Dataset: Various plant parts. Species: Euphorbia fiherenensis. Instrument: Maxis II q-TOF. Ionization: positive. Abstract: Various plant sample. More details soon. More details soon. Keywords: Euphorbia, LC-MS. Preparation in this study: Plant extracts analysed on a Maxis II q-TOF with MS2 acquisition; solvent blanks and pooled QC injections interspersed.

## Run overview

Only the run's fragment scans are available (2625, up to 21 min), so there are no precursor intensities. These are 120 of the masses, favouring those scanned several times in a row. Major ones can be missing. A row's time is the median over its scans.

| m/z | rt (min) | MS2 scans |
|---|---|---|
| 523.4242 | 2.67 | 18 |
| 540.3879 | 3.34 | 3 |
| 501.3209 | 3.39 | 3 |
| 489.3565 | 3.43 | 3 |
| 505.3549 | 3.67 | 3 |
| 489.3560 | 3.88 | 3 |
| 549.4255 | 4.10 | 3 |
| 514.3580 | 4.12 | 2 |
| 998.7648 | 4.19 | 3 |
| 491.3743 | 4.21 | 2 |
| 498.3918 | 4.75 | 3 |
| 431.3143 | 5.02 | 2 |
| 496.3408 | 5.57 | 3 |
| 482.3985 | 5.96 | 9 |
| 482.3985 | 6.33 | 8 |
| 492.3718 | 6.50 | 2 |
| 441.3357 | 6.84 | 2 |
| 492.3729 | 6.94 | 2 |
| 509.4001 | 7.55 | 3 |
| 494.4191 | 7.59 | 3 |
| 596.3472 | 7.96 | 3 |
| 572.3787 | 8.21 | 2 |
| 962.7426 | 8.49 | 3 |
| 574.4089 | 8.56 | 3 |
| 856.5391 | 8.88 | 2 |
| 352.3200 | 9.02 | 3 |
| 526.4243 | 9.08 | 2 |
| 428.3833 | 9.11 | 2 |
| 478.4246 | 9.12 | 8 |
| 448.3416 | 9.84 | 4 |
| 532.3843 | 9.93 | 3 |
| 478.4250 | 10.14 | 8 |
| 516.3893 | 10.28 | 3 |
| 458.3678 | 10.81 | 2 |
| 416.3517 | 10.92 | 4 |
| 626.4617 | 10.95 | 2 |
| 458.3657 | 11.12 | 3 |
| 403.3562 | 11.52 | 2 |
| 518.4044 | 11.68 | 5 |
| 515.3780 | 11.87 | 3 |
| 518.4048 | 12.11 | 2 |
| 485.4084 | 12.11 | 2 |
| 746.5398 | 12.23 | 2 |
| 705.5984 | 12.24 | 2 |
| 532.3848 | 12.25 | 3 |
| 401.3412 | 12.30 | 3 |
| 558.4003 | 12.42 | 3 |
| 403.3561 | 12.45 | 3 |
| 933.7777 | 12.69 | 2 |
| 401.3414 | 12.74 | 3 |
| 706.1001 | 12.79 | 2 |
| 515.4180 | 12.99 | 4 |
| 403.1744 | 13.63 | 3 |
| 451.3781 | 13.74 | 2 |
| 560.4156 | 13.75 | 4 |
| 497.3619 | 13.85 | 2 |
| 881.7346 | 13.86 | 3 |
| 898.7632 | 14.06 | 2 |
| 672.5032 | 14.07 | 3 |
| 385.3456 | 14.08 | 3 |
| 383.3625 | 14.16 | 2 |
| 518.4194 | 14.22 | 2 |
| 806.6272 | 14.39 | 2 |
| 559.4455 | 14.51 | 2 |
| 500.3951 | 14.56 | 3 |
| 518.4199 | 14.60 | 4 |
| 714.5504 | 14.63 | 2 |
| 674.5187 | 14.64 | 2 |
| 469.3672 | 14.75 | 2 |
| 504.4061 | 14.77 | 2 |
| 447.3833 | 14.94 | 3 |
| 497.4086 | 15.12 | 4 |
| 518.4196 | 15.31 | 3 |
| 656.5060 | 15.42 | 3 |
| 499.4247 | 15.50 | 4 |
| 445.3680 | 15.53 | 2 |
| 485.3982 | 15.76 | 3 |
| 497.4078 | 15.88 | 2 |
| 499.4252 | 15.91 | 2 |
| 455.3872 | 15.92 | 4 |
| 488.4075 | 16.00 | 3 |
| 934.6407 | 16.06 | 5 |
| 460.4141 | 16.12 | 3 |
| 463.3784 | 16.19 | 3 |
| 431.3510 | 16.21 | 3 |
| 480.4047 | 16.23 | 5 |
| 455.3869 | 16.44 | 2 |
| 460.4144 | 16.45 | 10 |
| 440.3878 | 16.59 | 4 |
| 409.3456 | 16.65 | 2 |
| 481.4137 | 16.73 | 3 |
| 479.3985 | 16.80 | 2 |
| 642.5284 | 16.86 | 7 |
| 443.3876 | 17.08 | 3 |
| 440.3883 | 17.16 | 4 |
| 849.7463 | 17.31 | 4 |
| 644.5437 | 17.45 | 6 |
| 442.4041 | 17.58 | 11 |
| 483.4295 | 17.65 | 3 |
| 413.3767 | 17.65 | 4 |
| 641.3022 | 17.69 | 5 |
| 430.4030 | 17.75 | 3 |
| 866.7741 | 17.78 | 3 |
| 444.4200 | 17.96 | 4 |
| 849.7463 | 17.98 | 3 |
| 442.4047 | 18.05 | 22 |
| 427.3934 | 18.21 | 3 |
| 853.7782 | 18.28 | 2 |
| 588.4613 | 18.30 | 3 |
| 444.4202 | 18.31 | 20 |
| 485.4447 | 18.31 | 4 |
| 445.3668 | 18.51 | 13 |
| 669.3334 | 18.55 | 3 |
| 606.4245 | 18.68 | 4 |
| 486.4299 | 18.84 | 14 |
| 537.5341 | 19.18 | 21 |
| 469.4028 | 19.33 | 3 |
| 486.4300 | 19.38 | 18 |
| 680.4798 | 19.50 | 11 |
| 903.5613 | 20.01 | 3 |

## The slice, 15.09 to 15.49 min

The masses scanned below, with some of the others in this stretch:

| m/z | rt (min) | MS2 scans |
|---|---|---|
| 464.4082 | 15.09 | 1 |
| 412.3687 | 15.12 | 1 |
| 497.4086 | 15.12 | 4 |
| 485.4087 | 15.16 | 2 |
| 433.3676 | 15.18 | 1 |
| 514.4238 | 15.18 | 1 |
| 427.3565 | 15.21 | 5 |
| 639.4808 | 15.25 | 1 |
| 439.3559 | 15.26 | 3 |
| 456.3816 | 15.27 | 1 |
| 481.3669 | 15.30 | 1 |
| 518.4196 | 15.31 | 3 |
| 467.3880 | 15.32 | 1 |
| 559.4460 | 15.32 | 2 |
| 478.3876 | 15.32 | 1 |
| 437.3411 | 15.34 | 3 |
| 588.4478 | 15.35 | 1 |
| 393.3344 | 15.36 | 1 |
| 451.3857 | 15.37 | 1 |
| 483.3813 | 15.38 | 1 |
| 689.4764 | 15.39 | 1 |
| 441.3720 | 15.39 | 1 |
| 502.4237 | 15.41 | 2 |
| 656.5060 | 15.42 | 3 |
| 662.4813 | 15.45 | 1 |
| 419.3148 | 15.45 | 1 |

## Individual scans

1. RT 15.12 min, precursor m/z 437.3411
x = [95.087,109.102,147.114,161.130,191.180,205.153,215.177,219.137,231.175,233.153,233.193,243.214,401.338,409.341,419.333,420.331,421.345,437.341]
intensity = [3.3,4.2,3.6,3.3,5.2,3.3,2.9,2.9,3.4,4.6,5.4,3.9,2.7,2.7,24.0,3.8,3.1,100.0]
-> The ion is C28H46NaO2+. Another ion of the same compound would help confirm this. Confidence 0.91.
Peak formulas, by exact mass:
  109.102: C8H13+
  231.175: C16H23O+
  409.341: C27H46NaO+ (loss of CO)
  419.333: C28H44NaO+ (loss of H2O)
  437.341: precursor

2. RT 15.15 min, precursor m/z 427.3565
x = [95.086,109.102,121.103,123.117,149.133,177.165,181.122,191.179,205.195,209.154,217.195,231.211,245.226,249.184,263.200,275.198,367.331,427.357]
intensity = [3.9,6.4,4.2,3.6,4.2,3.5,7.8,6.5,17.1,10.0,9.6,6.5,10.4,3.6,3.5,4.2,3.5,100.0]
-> The ion is C29H47O2+. Confidence 1.00.
Peak formulas, by exact mass:
  95.086: C7H11+
  109.102: C8H13+
  181.122: C11H17O2+
  205.195: C15H25+
  209.154: C13H21O2+
  217.195: C16H25+
  231.211: C17H27+
  245.226: C18H29+
  249.184: C16H25O2+
  263.200: C17H27O2+
  275.198: C18H27O2+
  367.331: C27H43+ (loss of C2H4O2)
  427.357: precursor

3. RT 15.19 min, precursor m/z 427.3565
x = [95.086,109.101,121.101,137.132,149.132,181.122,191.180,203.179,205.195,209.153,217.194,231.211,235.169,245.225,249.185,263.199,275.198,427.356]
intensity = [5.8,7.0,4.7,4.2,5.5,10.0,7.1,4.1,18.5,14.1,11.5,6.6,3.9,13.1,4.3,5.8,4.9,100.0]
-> The ion is C29H47O2+. Confidence 1.00.
Peak formulas, by exact mass:
  95.086: C7H11+
  109.101: C8H13+
  137.132: C10H17+
  181.122: C11H17O2+
  205.195: C15H25+
  209.153: C13H21O2+
  217.194: C16H25+
  231.211: C17H27+
  235.169: C15H23O2+
  245.225: C18H29+
  249.185: C16H25O2+
  263.199: C17H27O2+
  275.198: C18H27O2+
  427.356: precursor

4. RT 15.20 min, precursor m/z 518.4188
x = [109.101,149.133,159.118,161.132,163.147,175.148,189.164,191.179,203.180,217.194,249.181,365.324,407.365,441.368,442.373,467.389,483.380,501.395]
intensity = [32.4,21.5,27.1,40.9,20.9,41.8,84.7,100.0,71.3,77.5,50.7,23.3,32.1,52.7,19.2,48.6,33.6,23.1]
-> Ion C32H56NO4+, likely [M+NH4]+ of C32H52O4; structure open. Confidence 0.96. Class: Prenol lipids.
Peak formulas, by exact mass:
  109.101: C8H13+
  159.118: C12H15+
  175.148: C13H19+
  217.194: C16H25+
  407.365: C30H47+
  441.368: C30H49O2+ (loss of C2H7NO2)
  483.380: C32H51O3+ (loss of H2O + NH3)
  501.395: C32H53O4+ (loss of NH3)

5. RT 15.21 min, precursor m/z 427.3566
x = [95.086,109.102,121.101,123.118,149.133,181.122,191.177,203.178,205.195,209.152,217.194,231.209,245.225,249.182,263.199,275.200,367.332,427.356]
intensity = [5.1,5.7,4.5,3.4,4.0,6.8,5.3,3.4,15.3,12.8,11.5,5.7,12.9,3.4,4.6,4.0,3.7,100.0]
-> The ion is C29H47O2+. Confidence 1.00.
Peak formulas, by exact mass:
  95.086: C7H11+
  109.102: C8H13+
  181.122: C11H17O2+
  205.195: C15H25+
  209.152: C13H21O2+
  217.194: C16H25+
  231.209: C17H27+
  245.225: C18H29+
  249.182: C16H25O2+
  263.199: C17H27O2+
  275.200: C18H27O2+
  367.332: C27H43+ (loss of C2H4O2)
  427.356: precursor

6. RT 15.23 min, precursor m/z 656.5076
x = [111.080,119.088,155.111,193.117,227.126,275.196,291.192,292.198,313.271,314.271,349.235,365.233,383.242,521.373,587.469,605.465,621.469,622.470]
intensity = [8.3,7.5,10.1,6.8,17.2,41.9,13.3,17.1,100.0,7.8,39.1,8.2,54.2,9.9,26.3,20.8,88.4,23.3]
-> The ion is C37H70NO8+. Confidence 0.91.
Peak formulas, by exact mass:
  111.080: C7H11O+
  227.126: C12H19O4+
  291.192: C18H27O3+
  313.271: C19H37O3+
  314.271: C18H36NO3+
  349.235: C21H33O4+
  383.242: C21H35O6+
  621.469: C37H65O7+ (loss of H2O + NH3)

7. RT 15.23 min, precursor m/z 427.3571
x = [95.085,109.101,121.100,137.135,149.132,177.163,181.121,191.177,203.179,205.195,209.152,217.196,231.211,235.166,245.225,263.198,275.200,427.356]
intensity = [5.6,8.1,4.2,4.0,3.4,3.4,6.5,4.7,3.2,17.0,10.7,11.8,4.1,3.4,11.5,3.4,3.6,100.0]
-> The ion is C29H47O2+. Confidence 1.00.
Peak formulas, by exact mass:
  95.085: C7H11+
  109.101: C8H13+
  181.121: C11H17O2+
  205.195: C15H25+
  209.152: C13H21O2+
  217.196: C16H25+
  231.211: C17H27+
  245.225: C18H29+
  263.198: C17H27O2+
  275.200: C18H27O2+
  427.356: precursor

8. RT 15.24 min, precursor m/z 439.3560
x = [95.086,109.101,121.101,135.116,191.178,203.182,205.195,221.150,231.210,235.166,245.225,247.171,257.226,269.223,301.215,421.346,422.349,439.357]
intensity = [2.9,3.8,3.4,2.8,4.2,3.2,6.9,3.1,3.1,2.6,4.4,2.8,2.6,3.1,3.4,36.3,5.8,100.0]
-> The ion is C30H47O2+. Confidence 1.00. Class: Prenol lipids.
Peak formulas, by exact mass:
  95.086: C7H11+
  109.101: C8H13+
  205.195: C15H25+
  231.210: C17H27+
  235.166: C15H23O2+
  245.225: C18H29+
  247.171: C16H23O2+
  257.226: C19H29+
  269.223: C20H29+
  301.215: C20H29O2+
  421.346: C30H45O+ (loss of H2O)
  439.357: precursor

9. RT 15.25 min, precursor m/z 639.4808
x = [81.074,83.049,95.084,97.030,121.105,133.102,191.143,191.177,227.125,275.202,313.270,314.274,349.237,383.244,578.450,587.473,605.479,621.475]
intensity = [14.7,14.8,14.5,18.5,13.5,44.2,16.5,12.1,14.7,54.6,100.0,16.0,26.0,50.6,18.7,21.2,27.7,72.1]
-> Best ion formula, uncertain: C37H67O8+. Another ion of the same compound would help confirm this. Confidence 0.83.
Peak formulas, by exact mass:
  83.049: C5H7O+
  95.084: C7H11+
  133.102: C10H13+
  191.143: C13H19O+
  227.125: C12H19O4+
  275.202: C18H27O2+
  313.270: C19H37O3+
  349.237: C21H33O4+
  383.244: C21H35O6+
  621.475: C37H65O7+ (loss of H2O)

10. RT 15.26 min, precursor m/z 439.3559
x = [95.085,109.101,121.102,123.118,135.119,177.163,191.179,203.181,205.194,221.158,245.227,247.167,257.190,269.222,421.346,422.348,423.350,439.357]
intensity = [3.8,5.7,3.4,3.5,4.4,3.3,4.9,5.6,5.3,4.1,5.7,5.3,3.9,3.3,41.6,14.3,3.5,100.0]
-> The ion is C30H47O2+. Confidence 1.00. Class: Prenol lipids.
Peak formulas, by exact mass:
  95.085: C7H11+
  109.101: C8H13+
  205.194: C15H25+
  245.227: C18H29+
  247.167: C16H23O2+
  257.190: C18H25O+
  421.346: C30H45O+ (loss of H2O)
  439.357: precursor

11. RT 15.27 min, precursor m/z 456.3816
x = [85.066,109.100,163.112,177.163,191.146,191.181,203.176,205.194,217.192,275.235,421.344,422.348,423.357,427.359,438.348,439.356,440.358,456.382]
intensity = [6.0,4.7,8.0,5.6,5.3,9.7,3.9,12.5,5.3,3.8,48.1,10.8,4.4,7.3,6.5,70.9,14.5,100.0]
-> Ion C30H50NO2+, likely [M+NH4]+ of C30H46O2; structure open. Confidence 0.91.
Peak formulas, by exact mass:
  85.066: C5H9O+
  109.100: C8H13+
  163.112: C11H15O+
  205.194: C15H25+
  217.192: C16H25+
  275.235: C19H31O+
  421.344: C30H45O+ (loss of H2O + NH3)
  427.359: C29H47O2+ (loss of CH3N)
  439.356: C30H47O2+ (loss of NH3)
  456.382: precursor

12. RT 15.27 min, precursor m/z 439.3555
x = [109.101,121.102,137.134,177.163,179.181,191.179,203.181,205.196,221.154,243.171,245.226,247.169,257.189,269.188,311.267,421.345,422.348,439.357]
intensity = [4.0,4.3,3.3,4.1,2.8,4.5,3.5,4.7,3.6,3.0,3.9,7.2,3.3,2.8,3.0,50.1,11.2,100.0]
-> The ion is C30H47O2+. Confidence 1.00. Class: Prenol lipids.
Peak formulas, by exact mass:
  109.101: C8H13+
  137.134: C10H17+
  179.181: C13H23+
  205.196: C15H25+
  221.154: C14H21O2+
  243.171: C17H23O+
  245.226: C18H29+
  247.169: C16H23O2+
  257.189: C18H25O+
  269.188: C19H25O+
  421.345: C30H45O+ (loss of H2O)
  439.357: precursor

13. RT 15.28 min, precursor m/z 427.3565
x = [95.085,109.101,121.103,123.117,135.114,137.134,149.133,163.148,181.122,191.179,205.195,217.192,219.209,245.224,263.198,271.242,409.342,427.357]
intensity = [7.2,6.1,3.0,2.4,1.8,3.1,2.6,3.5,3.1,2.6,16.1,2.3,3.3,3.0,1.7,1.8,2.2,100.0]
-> The ion is C29H47O2+. Confidence 1.00.
Peak formulas, by exact mass:
  95.085: C7H11+
  109.101: C8H13+
  137.134: C10H17+
  181.122: C11H17O2+
  205.195: C15H25+
  217.192: C16H25+
  219.209: C16H27+
  245.224: C18H29+
  263.198: C17H27O2+
  271.242: C20H31+
  409.342: C29H45O+ (loss of H2O)
  427.357: precursor

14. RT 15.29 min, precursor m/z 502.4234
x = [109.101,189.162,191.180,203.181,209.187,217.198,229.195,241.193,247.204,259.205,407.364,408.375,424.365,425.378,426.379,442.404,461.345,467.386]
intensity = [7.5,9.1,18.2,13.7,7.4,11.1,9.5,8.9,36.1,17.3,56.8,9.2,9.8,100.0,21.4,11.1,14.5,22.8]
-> Best ion formula, uncertain: C32H56NO3+. Confidence 0.78. Class: Prenol lipids.
Peak formulas, by exact mass:
  109.101: C8H13+
  229.195: C17H25+
  241.193: C18H25+
  247.204: C17H27O+
  259.205: C18H27O+
  407.364: C30H47+
  425.378: C30H49O+ (loss of C2H7NO2)
  442.404: C30H52NO+ (loss of C2H4O2)
  467.386: C32H51O2+ (loss of H2O + NH3)

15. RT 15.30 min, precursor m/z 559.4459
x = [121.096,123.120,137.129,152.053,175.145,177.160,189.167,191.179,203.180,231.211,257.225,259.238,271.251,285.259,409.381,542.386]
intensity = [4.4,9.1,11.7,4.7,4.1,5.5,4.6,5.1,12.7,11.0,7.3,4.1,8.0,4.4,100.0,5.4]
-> Best ion formula, uncertain: C34H59N2O4+. Another ion of the same compound would help confirm this. Confidence 0.70.
Peak formulas, by exact mass:
  175.145: C8H19N2O2+
  231.211: C17H27+
  257.225: C19H29+
  259.238: C14H31N2O2+
  285.259: C21H33+

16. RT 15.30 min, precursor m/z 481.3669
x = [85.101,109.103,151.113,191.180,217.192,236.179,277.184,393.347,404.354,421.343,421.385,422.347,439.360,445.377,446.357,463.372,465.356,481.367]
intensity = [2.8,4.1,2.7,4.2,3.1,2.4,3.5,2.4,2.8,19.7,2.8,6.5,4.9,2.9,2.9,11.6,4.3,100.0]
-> Best ion formula, uncertain: C32H49O3+. A better scan would help confirm this. Confidence 0.86.
Peak formulas, by exact mass:
  85.101: C6H13+
  109.103: C8H13+
  151.113: C10H15O+
  393.347: C29H45+ (loss of C3H4O3)
  421.343: C30H45O+ (loss of C2H4O2)
  439.360: C30H47O2+ (loss of C2H2O)
  481.367: precursor

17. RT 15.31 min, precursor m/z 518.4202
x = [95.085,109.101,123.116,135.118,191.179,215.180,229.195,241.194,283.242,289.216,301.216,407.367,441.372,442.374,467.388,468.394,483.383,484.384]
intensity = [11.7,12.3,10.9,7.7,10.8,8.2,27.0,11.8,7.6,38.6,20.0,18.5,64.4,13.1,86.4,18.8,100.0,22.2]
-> Ion C32H56NO4+, likely [M+NH4]+ of C32H52O4; structure open. Confidence 0.90.
Peak formulas, by exact mass:
  95.085: C7H11+
  109.101: C8H13+
  215.180: C16H23+
  229.195: C17H25+
  241.194: C18H25+
  283.242: C21H31+
  289.216: C19H29O2+
  301.216: C20H29O2+
  407.367: C30H47+
  441.372: C30H49O2+ (loss of C2H7NO2)
  483.383: C32H51O3+ (loss of H2O + NH3)

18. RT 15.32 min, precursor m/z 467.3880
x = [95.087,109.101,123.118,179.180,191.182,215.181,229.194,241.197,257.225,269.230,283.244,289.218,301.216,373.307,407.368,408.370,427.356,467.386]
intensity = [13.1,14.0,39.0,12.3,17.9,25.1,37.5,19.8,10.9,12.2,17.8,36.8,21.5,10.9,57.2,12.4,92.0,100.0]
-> The ion is C32H51O2+. Confidence 0.98.
Peak formulas, by exact mass:
  95.087: C7H11+
  109.101: C8H13+
  179.180: C13H23+
  215.181: C16H23+
  229.194: C17H25+
  241.197: C18H25+
  257.225: C19H29+
  283.244: C21H31+
  289.218: C19H29O2+
  301.216: C20H29O2+
  373.307: C25H41O2+ (loss of C7H10)
  407.368: C30H47+ (loss of C2H4O2)
  427.356: C29H47O2+ (loss of C3H4)
  467.386: precursor

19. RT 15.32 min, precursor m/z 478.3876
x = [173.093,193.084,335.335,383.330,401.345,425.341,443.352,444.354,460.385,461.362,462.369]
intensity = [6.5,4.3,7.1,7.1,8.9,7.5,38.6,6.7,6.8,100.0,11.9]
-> Ion C29H52NO4+, likely [M+NH4]+ of C29H48O4; structure open. Confidence 0.95.
Peak formulas, by exact mass:
  193.084: C11H13O3+
  383.330: C27H43O+
  401.345: C27H45O2+ (loss of C2H7NO2)
  425.341: C29H45O2+ (loss of 2 H2O + NH3)
  443.352: C29H47O3+ (loss of H2O + NH3)
  461.362: C29H49O4+ (loss of NH3)

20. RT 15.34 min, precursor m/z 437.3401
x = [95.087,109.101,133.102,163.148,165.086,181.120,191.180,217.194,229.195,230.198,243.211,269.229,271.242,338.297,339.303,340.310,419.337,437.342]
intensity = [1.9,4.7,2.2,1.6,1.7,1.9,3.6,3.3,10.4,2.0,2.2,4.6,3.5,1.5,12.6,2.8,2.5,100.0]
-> Best ion formula, uncertain: C30H45O2+. Confidence 0.82.
Peak formulas, by exact mass:
  95.087: C7H11+
  109.101: C8H13+
  133.102: C10H13+
  181.120: C11H17O2+
  217.194: C16H25+
  229.195: C17H25+
  243.211: C18H27+
  269.229: C20H29+
  271.242: C20H31+
  339.303: C25H39+ (loss of C5H6O2)
  437.342: precursor

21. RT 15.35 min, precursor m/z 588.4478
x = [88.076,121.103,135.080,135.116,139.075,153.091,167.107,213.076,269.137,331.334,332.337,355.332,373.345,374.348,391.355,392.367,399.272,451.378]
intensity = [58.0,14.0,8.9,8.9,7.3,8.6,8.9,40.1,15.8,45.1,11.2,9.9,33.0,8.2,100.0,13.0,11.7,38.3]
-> Best ion formula, uncertain: C32H62NO8+. A better scan would help confirm this. Confidence 0.73.
Peak formulas, by exact mass:
  135.080: C9H11O+
  139.075: C8H11O2+
  153.091: C9H13O2+
  167.107: C10H15O2+
  213.076: C10H13O5+
  269.137: C14H21O5+
  331.334: C24H43+
  391.355: C26H47O2+
  399.272: C22H39O6+
  451.378: C28H51O4+

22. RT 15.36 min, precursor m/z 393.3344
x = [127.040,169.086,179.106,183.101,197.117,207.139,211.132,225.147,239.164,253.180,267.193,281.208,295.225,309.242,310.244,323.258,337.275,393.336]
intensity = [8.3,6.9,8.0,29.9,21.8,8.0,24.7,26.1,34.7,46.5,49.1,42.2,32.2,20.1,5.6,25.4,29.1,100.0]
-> The ion is C25H45O3+. Confidence 0.99.
Peak formulas, by exact mass:
  127.040: C6H7O3+
  169.086: C9H13O3+
  179.106: C11H15O2+
  183.101: C10H15O3+
  197.117: C11H17O3+
  207.139: C13H19O2+
  211.132: C12H19O3+
  225.147: C13H21O3+
  239.164: C14H23O3+
  253.180: C15H25O3+
  267.193: C16H27O3+
  281.208: C17H29O3+
  295.225: C18H31O3+ (loss of C7H14)
  309.242: C19H33O3+ (loss of C6H12)
  323.258: C20H35O3+ (loss of C5H10)
  337.275: C21H37O3+ (loss of C4H8)
  393.336: precursor

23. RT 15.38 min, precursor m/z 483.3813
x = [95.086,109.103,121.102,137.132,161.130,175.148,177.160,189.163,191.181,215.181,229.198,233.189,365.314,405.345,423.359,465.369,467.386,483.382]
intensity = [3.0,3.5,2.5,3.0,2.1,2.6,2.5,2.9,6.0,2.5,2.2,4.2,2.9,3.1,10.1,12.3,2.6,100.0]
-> The ion is C32H51O3+. Confidence 0.97. Class: Prenol lipids. A better scan would help confirm this.
Peak formulas, by exact mass:
  95.086: C7H11+
  109.103: C8H13+
  137.132: C10H17+
  175.148: C13H19+
  215.181: C16H23+
  233.189: C16H25O+
  423.359: C30H47O+ (loss of C2H4O2)
  465.369: C32H49O2+ (loss of H2O)
  483.382: precursor

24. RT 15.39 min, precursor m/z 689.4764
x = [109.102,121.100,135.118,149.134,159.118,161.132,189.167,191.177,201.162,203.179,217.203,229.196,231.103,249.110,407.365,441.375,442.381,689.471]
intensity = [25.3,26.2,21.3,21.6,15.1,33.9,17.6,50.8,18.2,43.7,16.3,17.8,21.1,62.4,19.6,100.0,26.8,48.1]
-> Low-mass fragments fit 109.102 C8H13+. Formula candidates: C44H65O6+, score 0.20.

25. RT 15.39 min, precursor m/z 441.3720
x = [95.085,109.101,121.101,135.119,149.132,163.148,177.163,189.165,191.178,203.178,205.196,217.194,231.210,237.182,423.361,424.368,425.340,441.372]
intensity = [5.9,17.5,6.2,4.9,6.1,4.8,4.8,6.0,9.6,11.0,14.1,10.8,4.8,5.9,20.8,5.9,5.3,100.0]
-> The ion is C30H49O2+. Confidence 1.00.
Peak formulas, by exact mass:
  95.085: C7H11+
  109.101: C8H13+
  205.196: C15H25+
  217.194: C16H25+
  231.210: C17H27+
  237.182: C15H25O2+
  423.361: C30H47O+ (loss of H2O)
  425.340: C29H45O2+ (loss of CH4)
  441.372: precursor

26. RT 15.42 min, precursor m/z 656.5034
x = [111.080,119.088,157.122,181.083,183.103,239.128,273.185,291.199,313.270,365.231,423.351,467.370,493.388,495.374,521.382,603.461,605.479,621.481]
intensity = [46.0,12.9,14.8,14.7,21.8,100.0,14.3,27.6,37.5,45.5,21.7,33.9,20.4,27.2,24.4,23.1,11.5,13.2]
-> Best ion formula, uncertain: C37H70NO8+. Confidence 0.75.
Peak formulas, by exact mass:
  111.080: C7H11O+
  157.122: C9H17O2+
  183.103: C10H15O3+
  239.128: C13H19O4+
  273.185: C18H25O2+
  313.270: C19H37O3+
  423.351: C26H47O4+
  467.370: C28H51O5+
  493.388: C30H53O5+
  603.461: C37H63O6+ (loss of 2 H2O + NH3)

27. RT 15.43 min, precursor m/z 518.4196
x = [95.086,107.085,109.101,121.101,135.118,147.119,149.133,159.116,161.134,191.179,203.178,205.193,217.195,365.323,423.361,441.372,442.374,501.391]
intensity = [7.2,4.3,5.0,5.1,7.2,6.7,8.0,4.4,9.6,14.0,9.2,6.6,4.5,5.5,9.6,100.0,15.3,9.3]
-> The ion is C32H56NO4+. Confidence 1.00. Class: Prenol lipids.
Peak formulas, by exact mass:
  95.086: C7H11+
  107.085: C8H11+
  109.101: C8H13+
  159.116: C12H15+
  205.193: C15H25+
  217.195: C16H25+
  423.361: C30H47O+
  441.372: C30H49O2+ (loss of C2H7NO2)
  501.391: C32H53O4+ (loss of NH3)

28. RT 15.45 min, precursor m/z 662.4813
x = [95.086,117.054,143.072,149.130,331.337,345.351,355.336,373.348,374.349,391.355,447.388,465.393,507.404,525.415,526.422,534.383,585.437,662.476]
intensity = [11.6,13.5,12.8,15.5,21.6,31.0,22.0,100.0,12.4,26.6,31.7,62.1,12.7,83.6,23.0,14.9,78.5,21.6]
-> Low-mass fragments fit 117.054 C5H9O3+, 95.086 C7H11+.

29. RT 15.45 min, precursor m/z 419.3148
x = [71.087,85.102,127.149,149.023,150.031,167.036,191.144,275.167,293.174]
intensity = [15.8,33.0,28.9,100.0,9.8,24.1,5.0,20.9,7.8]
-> [M+H]+ of C26H42O4; a weak lead is Diisononyl phthalate, CC(C)CCCCCCOC(=O)c1ccccc1C(=O)OCCCCCCC(C)C or something close to it. Confidence 0.61. Class: Benzene and substituted derivatives.
Ranked candidates for C26H42O4 [M+H]+:
  0.21 Diisononyl phthalate, CC(C)CCCCCCOC(=O)c1ccccc1C(=O)OCCCCCCC(C)C
  0.06 Bis(3,5,5-trimethylhexyl) phthalate, CC(CCOC(=O)c1ccccc1C(=O)OCCC(C)CC(C)(C)C)CC(C)(C)C
  0.03 Di(2,6-dimethyl-4-heptyl) phthalate, CC(C)CC(CC(C)C)OC(=O)c1ccccc1C(=O)OC(CC(C)C)CC(C)C
  0.03 bis(4,6-dimethylheptyl) benzene-1,2-dicarboxylate, CC(C)CC(C)CCCOC(=O)c1ccccc1C(=O)OCCCC(C)CC(C)C
  0.67 something else
Peak formulas, by exact mass:
  71.087: C5H11+
  85.102: C6H13+
  127.149: C9H19+
  149.023: C8H5O3+
  191.144: C13H19O+
  275.167: C17H23O3+
  293.174: C17H25O4+

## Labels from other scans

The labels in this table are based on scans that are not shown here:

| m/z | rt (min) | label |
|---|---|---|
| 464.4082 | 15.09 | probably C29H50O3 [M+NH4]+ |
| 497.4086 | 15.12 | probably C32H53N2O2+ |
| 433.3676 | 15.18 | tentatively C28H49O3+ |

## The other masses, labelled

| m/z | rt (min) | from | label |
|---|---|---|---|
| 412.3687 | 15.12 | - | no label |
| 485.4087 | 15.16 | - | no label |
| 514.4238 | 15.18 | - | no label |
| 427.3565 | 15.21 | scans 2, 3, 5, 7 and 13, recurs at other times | C29H47O2+ (perhaps background, or a peak's tail) |
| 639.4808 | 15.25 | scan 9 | tentatively C37H67O8+ |
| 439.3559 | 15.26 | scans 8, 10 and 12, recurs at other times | C30H47O2+ (perhaps background, or a peak's tail) |
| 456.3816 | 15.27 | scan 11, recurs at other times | probably C30H46O2 [M+NH4]+ (perhaps background, or a peak's tail) |
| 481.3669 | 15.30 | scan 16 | tentatively C32H49O3+ |
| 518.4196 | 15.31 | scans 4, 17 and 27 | probably C32H52O4 [M+NH4]+ |
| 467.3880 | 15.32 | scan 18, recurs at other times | C32H51O2+ (perhaps background, or a peak's tail) |
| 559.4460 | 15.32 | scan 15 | tentatively C34H59N2O4+ |
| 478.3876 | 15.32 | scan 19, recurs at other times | probably C29H48O4 [M+NH4]+ (perhaps background, or a peak's tail) |
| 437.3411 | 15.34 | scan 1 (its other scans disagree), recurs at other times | probably C28H46NaO2+ (perhaps background, or a peak's tail) |
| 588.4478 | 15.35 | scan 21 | tentatively C32H62NO8+ |
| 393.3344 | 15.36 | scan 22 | C25H45O3+ |
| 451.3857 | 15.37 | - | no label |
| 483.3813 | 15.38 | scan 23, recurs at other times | probably C32H51O3+ (perhaps background, or a peak's tail) |
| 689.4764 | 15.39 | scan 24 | no label |
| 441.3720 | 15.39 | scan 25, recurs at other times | C30H49O2+ (perhaps background, or a peak's tail) |
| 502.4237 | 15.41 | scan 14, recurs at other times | tentatively C32H56NO3+ (perhaps background, or a peak's tail) |
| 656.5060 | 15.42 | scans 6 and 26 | C37H70NO8+ |
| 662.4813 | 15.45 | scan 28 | no label |
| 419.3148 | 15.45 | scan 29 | tentatively Diisononyl phthalate or an isomer, C26H42O4 [M+H]+, usually a lab contaminant |